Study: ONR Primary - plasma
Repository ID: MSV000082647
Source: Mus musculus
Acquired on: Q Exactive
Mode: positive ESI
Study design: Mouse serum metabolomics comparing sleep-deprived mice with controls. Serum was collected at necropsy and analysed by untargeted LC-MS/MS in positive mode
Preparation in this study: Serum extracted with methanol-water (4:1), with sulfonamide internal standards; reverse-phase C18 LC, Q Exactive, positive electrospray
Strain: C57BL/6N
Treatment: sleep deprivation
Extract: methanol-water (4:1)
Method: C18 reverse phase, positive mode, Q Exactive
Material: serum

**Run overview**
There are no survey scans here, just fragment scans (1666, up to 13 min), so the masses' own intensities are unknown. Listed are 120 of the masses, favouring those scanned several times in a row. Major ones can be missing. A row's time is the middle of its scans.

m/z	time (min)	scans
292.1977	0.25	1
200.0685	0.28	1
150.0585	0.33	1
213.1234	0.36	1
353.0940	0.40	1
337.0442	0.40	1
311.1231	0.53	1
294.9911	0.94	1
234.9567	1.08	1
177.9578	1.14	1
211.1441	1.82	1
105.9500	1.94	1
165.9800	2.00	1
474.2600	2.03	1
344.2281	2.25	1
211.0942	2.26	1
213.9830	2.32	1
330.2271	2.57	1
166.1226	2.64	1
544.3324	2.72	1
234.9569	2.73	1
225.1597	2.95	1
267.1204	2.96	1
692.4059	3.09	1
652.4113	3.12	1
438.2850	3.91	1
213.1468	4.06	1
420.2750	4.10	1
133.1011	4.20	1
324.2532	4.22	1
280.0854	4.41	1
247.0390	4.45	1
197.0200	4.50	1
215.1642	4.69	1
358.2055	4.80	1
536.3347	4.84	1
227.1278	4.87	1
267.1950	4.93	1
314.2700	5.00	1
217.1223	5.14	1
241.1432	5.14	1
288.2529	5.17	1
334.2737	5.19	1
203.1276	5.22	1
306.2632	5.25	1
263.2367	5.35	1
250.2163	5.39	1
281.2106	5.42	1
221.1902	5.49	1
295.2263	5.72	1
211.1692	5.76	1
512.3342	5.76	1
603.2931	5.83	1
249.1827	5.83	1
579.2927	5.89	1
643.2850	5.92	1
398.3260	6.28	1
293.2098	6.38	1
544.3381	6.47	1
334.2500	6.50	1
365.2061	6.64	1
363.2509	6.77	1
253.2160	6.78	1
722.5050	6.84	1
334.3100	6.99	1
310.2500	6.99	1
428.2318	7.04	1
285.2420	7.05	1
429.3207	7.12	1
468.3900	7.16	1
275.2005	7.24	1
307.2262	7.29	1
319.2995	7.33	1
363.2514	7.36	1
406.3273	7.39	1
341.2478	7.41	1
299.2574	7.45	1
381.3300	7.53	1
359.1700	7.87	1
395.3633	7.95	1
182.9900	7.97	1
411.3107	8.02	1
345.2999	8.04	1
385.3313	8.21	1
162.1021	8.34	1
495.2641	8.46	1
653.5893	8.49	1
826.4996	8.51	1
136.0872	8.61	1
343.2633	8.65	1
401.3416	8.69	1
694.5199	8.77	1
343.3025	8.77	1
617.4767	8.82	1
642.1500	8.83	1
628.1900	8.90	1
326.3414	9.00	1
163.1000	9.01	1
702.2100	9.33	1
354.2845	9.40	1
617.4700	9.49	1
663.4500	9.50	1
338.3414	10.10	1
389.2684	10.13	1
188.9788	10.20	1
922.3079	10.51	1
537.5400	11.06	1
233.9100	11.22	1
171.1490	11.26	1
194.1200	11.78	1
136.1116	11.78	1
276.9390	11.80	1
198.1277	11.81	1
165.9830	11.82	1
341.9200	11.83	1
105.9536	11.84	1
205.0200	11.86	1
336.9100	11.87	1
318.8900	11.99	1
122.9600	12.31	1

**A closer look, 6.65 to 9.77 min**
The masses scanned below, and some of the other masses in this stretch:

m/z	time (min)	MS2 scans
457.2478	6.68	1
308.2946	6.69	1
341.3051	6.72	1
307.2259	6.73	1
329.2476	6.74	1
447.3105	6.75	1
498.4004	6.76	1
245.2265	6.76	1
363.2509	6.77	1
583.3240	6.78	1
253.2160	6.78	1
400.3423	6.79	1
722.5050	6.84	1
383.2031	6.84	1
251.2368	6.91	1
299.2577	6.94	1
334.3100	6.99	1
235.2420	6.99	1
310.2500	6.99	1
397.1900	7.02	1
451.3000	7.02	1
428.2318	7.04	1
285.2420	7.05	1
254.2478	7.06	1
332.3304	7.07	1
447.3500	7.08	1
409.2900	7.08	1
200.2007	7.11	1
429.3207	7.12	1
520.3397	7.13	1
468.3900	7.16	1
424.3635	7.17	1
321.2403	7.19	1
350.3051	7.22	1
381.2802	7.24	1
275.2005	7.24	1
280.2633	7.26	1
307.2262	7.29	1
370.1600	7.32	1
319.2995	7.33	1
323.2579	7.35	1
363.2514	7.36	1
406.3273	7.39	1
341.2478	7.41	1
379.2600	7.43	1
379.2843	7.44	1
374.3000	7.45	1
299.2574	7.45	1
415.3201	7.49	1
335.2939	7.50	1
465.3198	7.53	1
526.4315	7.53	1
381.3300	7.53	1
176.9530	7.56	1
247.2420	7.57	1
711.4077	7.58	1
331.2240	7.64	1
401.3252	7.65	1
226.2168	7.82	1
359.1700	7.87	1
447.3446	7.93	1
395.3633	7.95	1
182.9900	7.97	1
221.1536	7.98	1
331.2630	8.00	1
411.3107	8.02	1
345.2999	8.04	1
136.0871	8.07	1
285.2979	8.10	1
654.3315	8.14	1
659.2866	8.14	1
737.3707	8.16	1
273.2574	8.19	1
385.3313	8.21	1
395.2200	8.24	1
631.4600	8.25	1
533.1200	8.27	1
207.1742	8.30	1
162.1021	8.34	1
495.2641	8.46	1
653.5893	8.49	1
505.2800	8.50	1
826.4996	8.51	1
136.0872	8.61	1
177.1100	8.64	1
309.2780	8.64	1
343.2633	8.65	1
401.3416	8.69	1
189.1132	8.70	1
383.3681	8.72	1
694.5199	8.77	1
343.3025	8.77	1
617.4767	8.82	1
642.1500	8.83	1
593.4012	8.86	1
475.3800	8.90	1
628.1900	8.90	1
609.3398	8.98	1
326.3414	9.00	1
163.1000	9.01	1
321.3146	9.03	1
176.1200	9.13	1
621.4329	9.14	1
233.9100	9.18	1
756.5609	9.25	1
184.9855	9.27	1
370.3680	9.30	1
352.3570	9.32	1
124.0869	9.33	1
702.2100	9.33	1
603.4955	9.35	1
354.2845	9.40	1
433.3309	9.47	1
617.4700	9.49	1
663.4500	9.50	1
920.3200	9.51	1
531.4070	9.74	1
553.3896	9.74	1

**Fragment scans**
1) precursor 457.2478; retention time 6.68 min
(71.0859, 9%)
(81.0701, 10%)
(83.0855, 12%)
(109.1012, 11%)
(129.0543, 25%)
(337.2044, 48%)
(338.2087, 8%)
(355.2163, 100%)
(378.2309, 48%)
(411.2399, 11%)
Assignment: Low-mass fragments fit 109.1012 C8H13+, 83.0855 C6H11+, 81.0701 C6H9+, 71.0859 C5H11+. Ranked ion formulas (unconfirmed): C21H37N4O5S+ 0.19.

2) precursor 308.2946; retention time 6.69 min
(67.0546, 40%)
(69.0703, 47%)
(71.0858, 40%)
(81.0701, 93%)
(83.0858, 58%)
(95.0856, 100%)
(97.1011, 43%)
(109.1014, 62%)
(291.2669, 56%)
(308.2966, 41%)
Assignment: C20H38NO+; most likely C20H37NO as [M+H]+. No structure assigned.
Assigned peaks:
67.0546 = C5H7+
69.0703 = C5H9+
71.0858 = C5H11+
81.0701 = C6H9+
83.0858 = C6H11+
95.0856 = C7H11+
97.1011 = C7H13+
109.1014 = C8H13+
308.2966 = precursor

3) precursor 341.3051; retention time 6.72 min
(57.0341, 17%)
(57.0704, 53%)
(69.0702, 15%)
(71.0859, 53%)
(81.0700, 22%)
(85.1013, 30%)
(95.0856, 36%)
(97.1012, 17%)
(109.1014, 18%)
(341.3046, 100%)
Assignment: [M+H-H2O]+ of MG 18:0, C21H42O4.
Assigned peaks:
57.0341 = C3H5O+
57.0704 = C4H9+
69.0702 = C5H9+
71.0859 = C5H11+
81.0700 = C6H9+
85.1013 = C6H13+
95.0856 = C7H11+
97.1012 = C7H13+
109.1014 = C8H13+
341.3046 = precursor

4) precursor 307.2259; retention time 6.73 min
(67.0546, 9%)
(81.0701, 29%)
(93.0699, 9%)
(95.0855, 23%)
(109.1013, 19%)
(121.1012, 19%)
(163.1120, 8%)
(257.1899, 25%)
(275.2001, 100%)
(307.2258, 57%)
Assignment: The ion is C19H31O3+.
Structure candidates for C19H30O3 [M+H]+, most likely first:
CCC=CCC1=C(CCCCCCCC(=O)OC)CCC1=O (in silico) (0.08)
CCCCC=CC1=C(CCCCCCC(=O)OC)C(=O)CC1 (0.05)
CCCC=CC1=C(CCCCCCCC(=O)OC)C(=O)CC1 (0.05)
other (0.82)
Assigned peaks:
67.0546 = C5H7+
81.0701 = C6H9+
93.0699 = C7H9+
95.0855 = C7H11+
109.1013 = C8H13+
121.1012 = C9H13+
163.1120 = C11H15O+
257.1899 = C18H25O+
275.2001 = C18H27O2+
307.2258 = precursor

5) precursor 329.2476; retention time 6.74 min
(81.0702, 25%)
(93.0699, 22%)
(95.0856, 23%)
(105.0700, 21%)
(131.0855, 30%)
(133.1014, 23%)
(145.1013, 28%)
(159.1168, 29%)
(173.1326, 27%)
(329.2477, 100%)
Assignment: The ion is C22H33O2+.
Assigned peaks:
81.0702 = C6H9+
93.0699 = C7H9+
95.0856 = C7H11+
105.0700 = C8H9+
131.0855 = C10H11+
133.1014 = C10H13+
145.1013 = C11H13+
159.1168 = C12H15+
173.1326 = C13H17+
329.2477 = precursor

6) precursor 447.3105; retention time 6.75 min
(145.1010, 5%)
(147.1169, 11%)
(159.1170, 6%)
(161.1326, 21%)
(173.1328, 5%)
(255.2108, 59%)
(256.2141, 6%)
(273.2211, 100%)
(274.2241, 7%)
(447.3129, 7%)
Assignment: The ion is C27H43O5+. Class: Steroids and steroid derivatives.
Assigned peaks:
145.1010 = C11H13+
147.1169 = C11H15+
159.1170 = C12H15+
161.1326 = C12H17+
173.1328 = C13H17+
255.2108 = C19H27+
273.2211 = C19H29O+
447.3129 = precursor

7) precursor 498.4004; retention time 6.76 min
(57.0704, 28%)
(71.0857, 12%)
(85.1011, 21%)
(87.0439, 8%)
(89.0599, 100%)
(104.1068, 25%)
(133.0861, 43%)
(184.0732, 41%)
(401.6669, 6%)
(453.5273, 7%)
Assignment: Low-mass fragments fit 133.0861 C6H13O3+, 104.1068 C5H14NO+, 89.0599 C4H9O2+, 87.0439 C4H7O2+, 85.1011 C6H13+, 71.0857 C5H11+, 57.0704 C4H9+. Possible markers: 133.0861 (polyethylene glycol unit), 104.1068 (choline), 89.0599 (polyethylene glycol unit).

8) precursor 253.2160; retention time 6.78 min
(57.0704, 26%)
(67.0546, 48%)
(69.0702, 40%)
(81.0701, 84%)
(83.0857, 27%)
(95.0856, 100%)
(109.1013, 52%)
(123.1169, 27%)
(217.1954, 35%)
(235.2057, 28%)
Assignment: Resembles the [M+H-2H2O]+ spectrum of 8-hydroxy-8-(3-octyloxiran-2-yl)octanoic acid (CCCCCCCCC1OC1C(O)CCCCCCC(=O)O, m/z 279.2319); the precursor differs by -C2H2. Ion formula C16H29O2+. The link is tentative.
Assigned peaks:
57.0704 = C4H9+
67.0546 = C5H7+
69.0702 = C5H9+
81.0701 = C6H9+
83.0857 = C6H11+
95.0856 = C7H11+
109.1013 = C8H13+
123.1169 = C9H15+
217.1954 = C16H25+
235.2057 = C16H27O+

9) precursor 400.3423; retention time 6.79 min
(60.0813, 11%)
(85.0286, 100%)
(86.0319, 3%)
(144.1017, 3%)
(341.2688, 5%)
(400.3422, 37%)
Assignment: The ion is C23H46NO4+. Class: Fatty Acyls.
Assigned peaks:
60.0813 = C3H10N+
85.0286 = C4H5O2+
341.2688 = C20H37O4+
400.3422 = precursor

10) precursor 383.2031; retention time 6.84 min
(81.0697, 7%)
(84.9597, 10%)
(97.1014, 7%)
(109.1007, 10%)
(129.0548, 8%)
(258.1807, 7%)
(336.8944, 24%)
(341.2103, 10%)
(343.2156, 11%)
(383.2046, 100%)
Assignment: Low-mass fragments fit 129.0548 C6H9O3+, 109.1007 C8H13+, 97.1014 C7H13+, 81.0697 C6H9+.

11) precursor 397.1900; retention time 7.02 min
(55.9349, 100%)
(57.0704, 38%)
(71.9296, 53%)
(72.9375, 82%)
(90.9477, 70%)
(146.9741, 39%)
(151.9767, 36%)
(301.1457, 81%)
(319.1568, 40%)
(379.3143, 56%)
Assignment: Probably not a sample metabolite as such: iron adduct ion, FeC17H33N4O3+.

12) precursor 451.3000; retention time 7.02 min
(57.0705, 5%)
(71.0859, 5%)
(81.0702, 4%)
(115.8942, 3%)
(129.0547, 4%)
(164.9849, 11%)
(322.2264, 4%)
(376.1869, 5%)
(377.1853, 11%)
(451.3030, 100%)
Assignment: Low-mass fragments fit 129.0547 C6H9O3+, 81.0702 C6H9+, 71.0859 C5H11+, 57.0705 C4H9+.

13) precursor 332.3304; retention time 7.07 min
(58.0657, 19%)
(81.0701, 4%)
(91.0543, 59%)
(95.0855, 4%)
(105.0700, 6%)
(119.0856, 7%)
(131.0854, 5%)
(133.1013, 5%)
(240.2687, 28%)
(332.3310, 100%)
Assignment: [M]+ of C23H42N; a weak lead is Benzyl-dimethyl-tetradecylammonium, CCCCCCCCCCCCCC[N+](C)(C)Cc1ccccc1 or something close to it.
Assigned peaks:
58.0657 = C3H8N+
81.0701 = C6H9+
91.0543 = C7H7+
95.0855 = C7H11+
105.0700 = C8H9+
119.0856 = C9H11+
131.0854 = C10H11+
133.1013 = C10H13+
240.2687 = C16H34N+
332.3310 = precursor

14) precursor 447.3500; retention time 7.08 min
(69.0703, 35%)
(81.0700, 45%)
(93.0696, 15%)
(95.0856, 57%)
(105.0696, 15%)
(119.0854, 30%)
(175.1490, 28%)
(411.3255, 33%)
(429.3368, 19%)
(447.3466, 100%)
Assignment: Ranked ion formulas (unconfirmed): C25H51O4S+ 0.73. Top candidate: [M+H]+ of C25H50O4S. Under C25H51O4S+: fragment formulas: 175.1490 C13H19+, 119.0854 C9H11+, 105.0696 C8H9+, 95.0856 C7H11+, 93.0696 C7H9+, 81.0700 C6H9+, 69.0703 C5H9+.

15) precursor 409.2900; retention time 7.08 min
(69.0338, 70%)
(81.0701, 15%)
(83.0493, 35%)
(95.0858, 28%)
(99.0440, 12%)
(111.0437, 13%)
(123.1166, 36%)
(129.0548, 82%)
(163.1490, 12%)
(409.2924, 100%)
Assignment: Low-mass fragments fit 129.0548 C6H9O3+, 123.1166 C9H15+, 99.0440 C5H7O2+, 95.0858 C7H11+, 83.0493 C5H7O+, 81.0701 C6H9+, 69.0338 C4H5O+. Ranked ion formulas (unconfirmed): C21H46O3PS+ 0.40.

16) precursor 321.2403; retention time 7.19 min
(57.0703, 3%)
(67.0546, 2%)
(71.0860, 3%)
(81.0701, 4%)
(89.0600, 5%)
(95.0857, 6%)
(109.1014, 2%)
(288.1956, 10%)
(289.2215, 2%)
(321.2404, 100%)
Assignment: C18H34NaO3+; most likely C18H34O3 as [M+Na]+. No structure assigned. This ion alone may not settle the call.
Assigned peaks:
57.0703 = C4H9+
67.0546 = C5H7+
71.0860 = C5H11+
81.0701 = C6H9+
95.0857 = C7H11+
109.1014 = C8H13+
321.2404 = precursor

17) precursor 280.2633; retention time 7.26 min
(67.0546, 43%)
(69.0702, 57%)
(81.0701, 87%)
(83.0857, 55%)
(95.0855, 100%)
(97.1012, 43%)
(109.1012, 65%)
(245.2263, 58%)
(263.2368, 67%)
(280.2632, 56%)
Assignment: The ion is C18H34NO+. Class: Fatty Acyls.
Assigned peaks:
67.0546 = C5H7+
69.0702 = C5H9+
81.0701 = C6H9+
83.0857 = C6H11+
95.0855 = C7H11+
97.1012 = C7H13+
109.1012 = C8H13+
245.2263 = C18H29+
263.2368 = C18H31O+
280.2632 = precursor

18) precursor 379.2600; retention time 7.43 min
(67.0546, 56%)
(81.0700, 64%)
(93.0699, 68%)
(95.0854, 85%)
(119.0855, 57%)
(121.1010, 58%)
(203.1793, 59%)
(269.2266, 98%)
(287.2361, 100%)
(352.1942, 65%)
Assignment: Low-mass fragments fit 121.1010 C9H13+, 119.0855 C9H11+, 95.0854 C7H11+, 93.0699 C7H9+, 81.0700 C6H9+, 67.0546 C5H7+. Ranked ion formulas (unconfirmed): C21H35N2O4+ 0.18.

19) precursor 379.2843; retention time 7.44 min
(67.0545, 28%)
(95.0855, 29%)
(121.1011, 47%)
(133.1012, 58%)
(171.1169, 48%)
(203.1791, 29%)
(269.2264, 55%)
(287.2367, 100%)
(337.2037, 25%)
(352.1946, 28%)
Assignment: C23H39O4+; most likely C23H38O4 as [M+H]+. No structure assigned.
Assigned peaks:
67.0545 = C5H7+
95.0855 = C7H11+
121.1011 = C9H13+
133.1012 = C10H13+
171.1169 = C13H15+
203.1791 = C15H23+
269.2264 = C20H29+
287.2367 = C20H31O+

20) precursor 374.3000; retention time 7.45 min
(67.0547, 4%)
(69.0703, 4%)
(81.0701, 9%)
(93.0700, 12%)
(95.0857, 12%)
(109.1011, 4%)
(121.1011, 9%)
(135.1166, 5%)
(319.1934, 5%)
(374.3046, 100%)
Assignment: Low-mass fragments fit 135.1166 C10H15+, 121.1011 C9H13+, 109.1011 C8H13+, 95.0857 C7H11+, 93.0700 C7H9+, 81.0701 C6H9+, 69.0703 C5H9+, 67.0547 C5H7+.

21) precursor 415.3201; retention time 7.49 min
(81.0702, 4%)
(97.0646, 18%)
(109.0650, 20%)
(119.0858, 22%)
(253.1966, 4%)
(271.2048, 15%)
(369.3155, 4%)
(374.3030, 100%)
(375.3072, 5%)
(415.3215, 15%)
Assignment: Tentative composition C27H43O3+. Much of the strong signal is not assigned to this ion.

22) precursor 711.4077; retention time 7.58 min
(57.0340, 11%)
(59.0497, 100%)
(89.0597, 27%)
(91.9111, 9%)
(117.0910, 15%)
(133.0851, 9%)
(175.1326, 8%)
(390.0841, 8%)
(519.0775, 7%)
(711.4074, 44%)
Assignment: Low-mass fragments fit 117.0910 C6H13O2+, 89.0597 C4H9O2+, 59.0497 C3H7O+, 57.0340 C3H5O+. Possible markers: 89.0597 (polyethylene glycol unit).

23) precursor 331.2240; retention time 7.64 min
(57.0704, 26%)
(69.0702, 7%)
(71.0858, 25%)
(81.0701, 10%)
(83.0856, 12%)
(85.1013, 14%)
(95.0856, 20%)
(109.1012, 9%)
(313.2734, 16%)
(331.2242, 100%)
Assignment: Tentative composition C19H32NaO3+.
Assigned peaks:
57.0704 = C4H9+
69.0702 = C5H9+
71.0858 = C5H11+
81.0701 = C6H9+
83.0856 = C6H11+
85.1013 = C6H13+
95.0856 = C7H11+
109.1012 = C8H13+
331.2242 = precursor

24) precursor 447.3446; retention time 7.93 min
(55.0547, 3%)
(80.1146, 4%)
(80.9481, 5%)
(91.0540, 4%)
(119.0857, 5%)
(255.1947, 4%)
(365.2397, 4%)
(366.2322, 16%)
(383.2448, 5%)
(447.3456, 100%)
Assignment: Low-mass fragments fit 119.0857 C9H11+, 91.0540 C7H7+, 55.0547 C4H7+. Possible markers: 91.0540 (benzyl or tropylium).

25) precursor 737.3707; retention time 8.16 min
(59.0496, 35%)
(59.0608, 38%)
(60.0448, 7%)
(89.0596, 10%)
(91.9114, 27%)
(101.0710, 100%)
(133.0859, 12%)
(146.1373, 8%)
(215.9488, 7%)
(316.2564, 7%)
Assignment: Low-mass fragments fit 133.0859 C6H13O3+, 101.0710 C4H9N2O+, 89.0596 C4H9O2+, 60.0448 C2H6NO+, 59.0608 C2H7N2+, 59.0496 C3H7O+.

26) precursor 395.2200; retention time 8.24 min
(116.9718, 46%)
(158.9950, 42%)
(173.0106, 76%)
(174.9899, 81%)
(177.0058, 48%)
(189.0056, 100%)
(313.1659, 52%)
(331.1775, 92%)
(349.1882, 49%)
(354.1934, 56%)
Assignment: Unassigned.

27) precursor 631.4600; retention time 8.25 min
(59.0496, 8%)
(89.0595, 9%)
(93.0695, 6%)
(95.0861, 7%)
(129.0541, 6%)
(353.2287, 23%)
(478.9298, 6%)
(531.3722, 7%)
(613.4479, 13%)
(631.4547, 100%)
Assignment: Tentative composition C38H63O7+. This scan alone may not settle the call.
Assigned peaks:
59.0496 = C3H7O+
93.0695 = C7H9+
95.0861 = C7H11+
129.0541 = C6H9O3+
613.4479 = C38H61O6+
631.4547 = precursor

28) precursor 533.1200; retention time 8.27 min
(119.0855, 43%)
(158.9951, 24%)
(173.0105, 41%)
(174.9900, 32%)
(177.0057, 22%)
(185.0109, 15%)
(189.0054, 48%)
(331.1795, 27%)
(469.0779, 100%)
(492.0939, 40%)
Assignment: Low-mass fragments fit 119.0855 C9H11+.

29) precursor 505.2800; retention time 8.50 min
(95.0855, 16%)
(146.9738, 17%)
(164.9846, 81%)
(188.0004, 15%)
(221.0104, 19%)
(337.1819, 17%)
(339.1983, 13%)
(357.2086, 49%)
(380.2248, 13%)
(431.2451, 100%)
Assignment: Low-mass fragments fit 95.0855 C7H11+.

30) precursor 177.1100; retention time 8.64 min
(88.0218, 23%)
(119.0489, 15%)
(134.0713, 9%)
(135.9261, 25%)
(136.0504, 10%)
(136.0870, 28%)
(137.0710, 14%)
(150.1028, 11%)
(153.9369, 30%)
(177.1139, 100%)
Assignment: No confident match or formula.

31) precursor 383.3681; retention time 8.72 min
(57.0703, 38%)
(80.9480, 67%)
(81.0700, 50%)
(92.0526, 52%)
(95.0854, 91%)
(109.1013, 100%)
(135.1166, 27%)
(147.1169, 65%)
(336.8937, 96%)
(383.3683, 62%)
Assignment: The ion is C28H47+. Class: Steroids and steroid derivatives. This scan alone may not settle the call.
Structure candidates, most likely first:
Campesterol, CC(C)C(C)CCC(C)C1CCC2C3CC=C4CC(O)CCC4(C)C3CCC12C as [M+H-H2O]+ (0.23)
6alpha-hydroxycampestanol, CC(C)C(C)CCC(C)C1CCC2C3CC(O)C4CC(O)CCC4(C)C3CCC12C as [M+H-2H2O]+ (0.03)
other (0.74)
Assigned peaks:
57.0703 = C4H9+
81.0700 = C6H9+
95.0854 = C7H11+
109.1013 = C8H13+
135.1166 = C10H15+
147.1169 = C11H15+
383.3683 = precursor

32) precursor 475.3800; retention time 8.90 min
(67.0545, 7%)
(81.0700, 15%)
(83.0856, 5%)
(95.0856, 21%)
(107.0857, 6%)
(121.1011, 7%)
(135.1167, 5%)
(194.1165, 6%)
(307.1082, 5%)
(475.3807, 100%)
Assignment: The ion is C30H51O4+. This scan alone may not settle the call.
Assigned peaks:
67.0545 = C5H7+
81.0700 = C6H9+
83.0856 = C6H11+
95.0856 = C7H11+
107.0857 = C8H11+
121.1011 = C9H13+
135.1167 = C10H15+
475.3807 = precursor

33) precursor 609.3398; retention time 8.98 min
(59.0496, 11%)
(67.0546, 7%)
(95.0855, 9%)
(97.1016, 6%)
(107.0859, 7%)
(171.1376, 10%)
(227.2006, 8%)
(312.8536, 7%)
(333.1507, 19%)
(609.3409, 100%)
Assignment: Tentative composition C34H50NaO8+.
Assigned peaks:
59.0496 = C3H7O+
67.0546 = C5H7+
95.0855 = C7H11+
97.1016 = C7H13+
107.0859 = C8H11+
171.1376 = C10H19O2+
227.2006 = C14H27O2+
333.1507 = C13H26NaO8+
609.3409 = precursor

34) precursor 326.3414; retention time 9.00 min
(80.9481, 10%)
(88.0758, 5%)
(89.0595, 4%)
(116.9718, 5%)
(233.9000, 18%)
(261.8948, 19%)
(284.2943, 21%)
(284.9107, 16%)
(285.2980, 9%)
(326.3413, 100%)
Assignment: Tentative composition C21H44NO+.

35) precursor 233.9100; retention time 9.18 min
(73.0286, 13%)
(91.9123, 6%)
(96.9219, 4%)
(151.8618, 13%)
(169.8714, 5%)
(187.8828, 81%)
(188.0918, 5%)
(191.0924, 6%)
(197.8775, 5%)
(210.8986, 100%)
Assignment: Likely inorganic or metal-containing ion.

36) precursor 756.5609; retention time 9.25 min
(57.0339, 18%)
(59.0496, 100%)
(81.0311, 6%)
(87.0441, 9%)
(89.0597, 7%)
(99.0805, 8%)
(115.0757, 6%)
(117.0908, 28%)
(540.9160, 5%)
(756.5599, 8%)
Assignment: Probably HexCer 34:0;O4, C40H79NO10, as [M+Na]+. This ion alone may not settle the call.
Assigned peaks:
57.0339 = C3H5O+
59.0496 = C3H7O+
81.0311 = C3H6NaO+
87.0441 = C4H7O2+
99.0805 = C6H11O+
115.0757 = C6H11O2+
117.0908 = C6H13O2+
756.5599 = precursor

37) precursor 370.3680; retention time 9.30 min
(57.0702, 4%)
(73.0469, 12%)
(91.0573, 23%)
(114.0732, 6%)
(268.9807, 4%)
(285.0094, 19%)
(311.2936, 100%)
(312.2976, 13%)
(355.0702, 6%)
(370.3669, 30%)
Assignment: [M]+ of C23H48NO2; probably Choline stearate, CCCCCCCCCCCCCCCCCC(=O)OCC[N+](C)(C)C or a near isomer. Class: Organonitrogen compounds.
Assigned peaks:
311.2936 = C20H39O2+
370.3669 = precursor

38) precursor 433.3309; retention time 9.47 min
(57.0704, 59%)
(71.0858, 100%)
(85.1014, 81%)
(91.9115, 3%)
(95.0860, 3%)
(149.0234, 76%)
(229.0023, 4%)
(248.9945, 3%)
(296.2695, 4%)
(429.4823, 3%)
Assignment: C27H45O4+; most likely C27H44O4 as [M+H]+. No structure assigned.
Structure candidates for C27H44O4 [M+H]+, most likely first:
CC(C)CCCCCCCOC(=O)c1ccccc1C(=O)OCCCCCCC(C)C (0.14)
2-O-decyl 1-O-nonyl benzene-1,2-dicarboxylate, CCCCCCCCCCOC(=O)c1ccccc1C(=O)OCCCCCCCCC (0.09)
other (0.77)
Assigned peaks:
57.0704 = C4H9+
71.0858 = C5H11+
85.1014 = C6H13+
149.0234 = C8H5O3+

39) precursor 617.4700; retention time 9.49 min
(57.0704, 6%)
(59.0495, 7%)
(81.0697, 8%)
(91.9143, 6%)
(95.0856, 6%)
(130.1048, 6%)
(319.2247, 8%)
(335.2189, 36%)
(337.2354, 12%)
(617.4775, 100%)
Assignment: Low-mass fragments fit 95.0856 C7H11+, 81.0697 C6H9+, 59.0495 C3H7O+, 57.0704 C4H9+.

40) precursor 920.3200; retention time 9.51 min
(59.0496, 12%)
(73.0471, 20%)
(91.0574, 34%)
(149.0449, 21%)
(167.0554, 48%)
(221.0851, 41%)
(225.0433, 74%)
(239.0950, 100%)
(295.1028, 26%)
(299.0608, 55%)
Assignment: Likely siloxane background ion.

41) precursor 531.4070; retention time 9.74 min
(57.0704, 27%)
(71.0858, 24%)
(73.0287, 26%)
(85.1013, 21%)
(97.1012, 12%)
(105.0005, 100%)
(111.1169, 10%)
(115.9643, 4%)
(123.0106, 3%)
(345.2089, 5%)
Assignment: [M+H]+ of C30H58O5S; probably CCCCCCCCCCCCOC(=O)CCSCCC(=O)OCCCCCCC(O)CCCCC or a near isomer. Class: Carboxylic acids and derivatives.
Assigned peaks:
57.0704 = C4H9+
71.0858 = C5H11+
73.0287 = C3H5O2+
85.1013 = C6H13+
97.1012 = C7H13+
105.0005 = C3H5O2S+
111.1169 = C8H15+
345.2089 = C18H33O4S+

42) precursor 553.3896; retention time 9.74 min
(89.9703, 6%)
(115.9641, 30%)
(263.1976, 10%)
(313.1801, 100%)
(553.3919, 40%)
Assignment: Elutes with scan 41, and the two masses fit one molecule, C30H58O5S, as [M+H]+ there and [M+Na]+ here. [M+Na]+ of C30H58O5S; probably CCCCCCCCCCCCOC(=O)CCSCCC(=O)OCCCCCCC(O)CCCCC or a near isomer. Class: Carboxylic acids and derivatives. This ion alone may not settle the call.
Assigned peaks:
263.1976 = C15H28NaO2+
313.1801 = C15H30NaO3S+
553.3919 = precursor

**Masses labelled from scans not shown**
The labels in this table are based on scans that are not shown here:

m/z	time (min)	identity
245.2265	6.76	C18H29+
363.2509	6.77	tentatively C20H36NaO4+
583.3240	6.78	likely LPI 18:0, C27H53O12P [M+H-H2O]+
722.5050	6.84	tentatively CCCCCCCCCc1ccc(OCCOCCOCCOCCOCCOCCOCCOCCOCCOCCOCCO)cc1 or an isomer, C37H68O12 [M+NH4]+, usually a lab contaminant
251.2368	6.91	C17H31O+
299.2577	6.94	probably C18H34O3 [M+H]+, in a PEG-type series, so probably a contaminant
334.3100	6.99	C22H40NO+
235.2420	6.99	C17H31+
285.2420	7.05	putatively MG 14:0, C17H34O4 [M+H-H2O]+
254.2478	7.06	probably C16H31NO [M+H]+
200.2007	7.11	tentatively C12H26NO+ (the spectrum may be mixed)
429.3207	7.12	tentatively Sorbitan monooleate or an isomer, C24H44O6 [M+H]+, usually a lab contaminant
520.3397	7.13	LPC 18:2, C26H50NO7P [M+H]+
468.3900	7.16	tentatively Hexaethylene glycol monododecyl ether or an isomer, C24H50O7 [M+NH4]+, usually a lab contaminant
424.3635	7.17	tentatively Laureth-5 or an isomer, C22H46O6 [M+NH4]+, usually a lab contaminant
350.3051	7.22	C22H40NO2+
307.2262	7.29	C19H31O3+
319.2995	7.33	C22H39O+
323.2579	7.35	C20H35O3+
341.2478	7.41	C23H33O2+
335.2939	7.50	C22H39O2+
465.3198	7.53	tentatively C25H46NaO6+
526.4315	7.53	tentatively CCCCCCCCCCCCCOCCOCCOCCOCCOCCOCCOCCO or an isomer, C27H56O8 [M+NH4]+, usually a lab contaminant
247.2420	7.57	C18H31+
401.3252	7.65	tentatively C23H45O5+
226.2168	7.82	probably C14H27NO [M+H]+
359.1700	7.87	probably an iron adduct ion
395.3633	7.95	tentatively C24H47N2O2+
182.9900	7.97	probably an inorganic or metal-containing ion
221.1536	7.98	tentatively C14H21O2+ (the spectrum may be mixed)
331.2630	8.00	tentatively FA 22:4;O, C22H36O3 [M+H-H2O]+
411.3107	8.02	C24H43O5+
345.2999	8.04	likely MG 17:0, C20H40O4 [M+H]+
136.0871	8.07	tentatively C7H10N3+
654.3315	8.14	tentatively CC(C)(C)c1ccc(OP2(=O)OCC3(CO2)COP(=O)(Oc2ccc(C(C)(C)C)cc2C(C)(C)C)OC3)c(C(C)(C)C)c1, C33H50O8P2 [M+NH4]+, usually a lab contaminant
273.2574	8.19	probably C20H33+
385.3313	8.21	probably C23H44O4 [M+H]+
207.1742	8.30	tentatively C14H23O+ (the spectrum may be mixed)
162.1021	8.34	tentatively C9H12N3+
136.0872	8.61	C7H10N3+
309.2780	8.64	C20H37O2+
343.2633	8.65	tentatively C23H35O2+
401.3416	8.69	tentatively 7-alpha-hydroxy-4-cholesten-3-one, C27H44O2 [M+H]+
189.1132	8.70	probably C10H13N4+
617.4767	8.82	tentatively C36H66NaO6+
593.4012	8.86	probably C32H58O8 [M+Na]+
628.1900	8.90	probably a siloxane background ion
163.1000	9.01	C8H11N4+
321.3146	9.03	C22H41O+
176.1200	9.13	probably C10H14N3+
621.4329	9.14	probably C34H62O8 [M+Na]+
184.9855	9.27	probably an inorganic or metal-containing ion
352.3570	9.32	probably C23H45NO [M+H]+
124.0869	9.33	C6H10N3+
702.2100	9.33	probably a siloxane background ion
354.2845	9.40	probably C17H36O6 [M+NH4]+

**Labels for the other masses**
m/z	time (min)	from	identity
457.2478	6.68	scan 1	unknown
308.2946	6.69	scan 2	probably C20H37NO [M+H]+
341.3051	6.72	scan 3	MG 18:0, C21H42O4 [M+H-H2O]+
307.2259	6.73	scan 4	C19H31O3+
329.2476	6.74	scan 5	C22H33O2+
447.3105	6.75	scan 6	C27H43O5+
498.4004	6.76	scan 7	unknown
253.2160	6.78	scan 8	C16H29O2+
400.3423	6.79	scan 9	C23H46NO4+
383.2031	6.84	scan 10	unknown
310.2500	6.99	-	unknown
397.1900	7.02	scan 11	probably an iron adduct ion
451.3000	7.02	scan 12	unknown
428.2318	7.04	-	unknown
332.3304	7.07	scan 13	tentatively Benzyl-dimethyl-tetradecylammonium or an isomer, C23H42N [M]+, usually a lab contaminant
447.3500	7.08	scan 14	unknown
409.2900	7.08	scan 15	unknown
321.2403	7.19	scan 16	probably C18H34O3 [M+Na]+
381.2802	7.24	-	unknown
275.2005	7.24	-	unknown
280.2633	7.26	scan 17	C18H34NO+
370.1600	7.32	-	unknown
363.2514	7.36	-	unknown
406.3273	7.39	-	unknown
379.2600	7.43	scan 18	unknown
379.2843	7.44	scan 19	probably C23H38O4 [M+H]+
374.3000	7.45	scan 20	unknown
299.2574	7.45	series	probably a PEG-type polymer or detergent, one of a series with steps of C2H4O
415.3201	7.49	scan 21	tentatively C27H43O3+ (the spectrum may be mixed)
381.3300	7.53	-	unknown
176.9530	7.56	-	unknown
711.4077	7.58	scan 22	unknown
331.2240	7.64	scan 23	tentatively C19H32NaO3+
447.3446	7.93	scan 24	unknown
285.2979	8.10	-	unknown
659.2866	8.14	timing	probably [M+Na]+ of the molecule that gives 654.3315 (C33H50O8P2), usually a lab contaminant
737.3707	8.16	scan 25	unknown
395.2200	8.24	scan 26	unknown
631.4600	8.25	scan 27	tentatively C38H63O7+
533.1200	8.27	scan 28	unknown
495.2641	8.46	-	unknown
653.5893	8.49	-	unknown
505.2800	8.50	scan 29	unknown
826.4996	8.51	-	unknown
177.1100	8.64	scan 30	unknown
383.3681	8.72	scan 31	probably C28H47+
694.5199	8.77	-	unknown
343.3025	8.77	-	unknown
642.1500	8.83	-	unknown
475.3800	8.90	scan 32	probably C30H51O4+
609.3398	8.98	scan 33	tentatively C34H50NaO8+
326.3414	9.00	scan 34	tentatively C21H44NO+
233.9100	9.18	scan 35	probably an inorganic or metal-containing ion
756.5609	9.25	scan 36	likely HexCer 34:0;O4, C40H79NO10 [M+Na]+
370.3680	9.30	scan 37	likely Choline stearate or an isomer, C23H48NO2 [M]+
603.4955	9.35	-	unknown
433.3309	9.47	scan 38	probably C27H44O4 [M+H]+
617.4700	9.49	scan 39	unknown
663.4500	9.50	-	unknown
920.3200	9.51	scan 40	probably a siloxane background ion
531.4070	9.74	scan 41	likely CCCCCCCCCCCCOC(=O)CCSCCC(=O)OCCCCCCC(O)CCCCC or an isomer, C30H58O5S [M+H]+, usually a lab contaminant
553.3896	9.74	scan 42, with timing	probably [M+Na]+ of the molecule that gives 531.4070 (likely CCCCCCCCCCCCOC(=O)CCSCCC(=O)OCCCCCCC(O)CCCCC or an isomer), usually a lab contaminant

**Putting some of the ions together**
- At 8.14 min, 2 masses probably come from one molecule, tentatively CC(C)(C)c1ccc(OP2(=O)OCC3(CO2)COP(=O)(Oc2ccc(C(C)(C)C)cc2C(C)(C)C)OC3)c(C(C)(C)C)c1 (C33H50O8P2), usually a lab contaminant: 654.3315 [M+NH4]+ and 659.2866 [M+Na]+.
- At 9.74 min, 2 masses probably come from one molecule, likely CCCCCCCCCCCCOC(=O)CCSCCC(=O)OCCCCCCC(O)CCCCC or an isomer (C30H58O5S), usually a lab contaminant: 531.4070 [M+H]+ and 553.3896 [M+Na]+.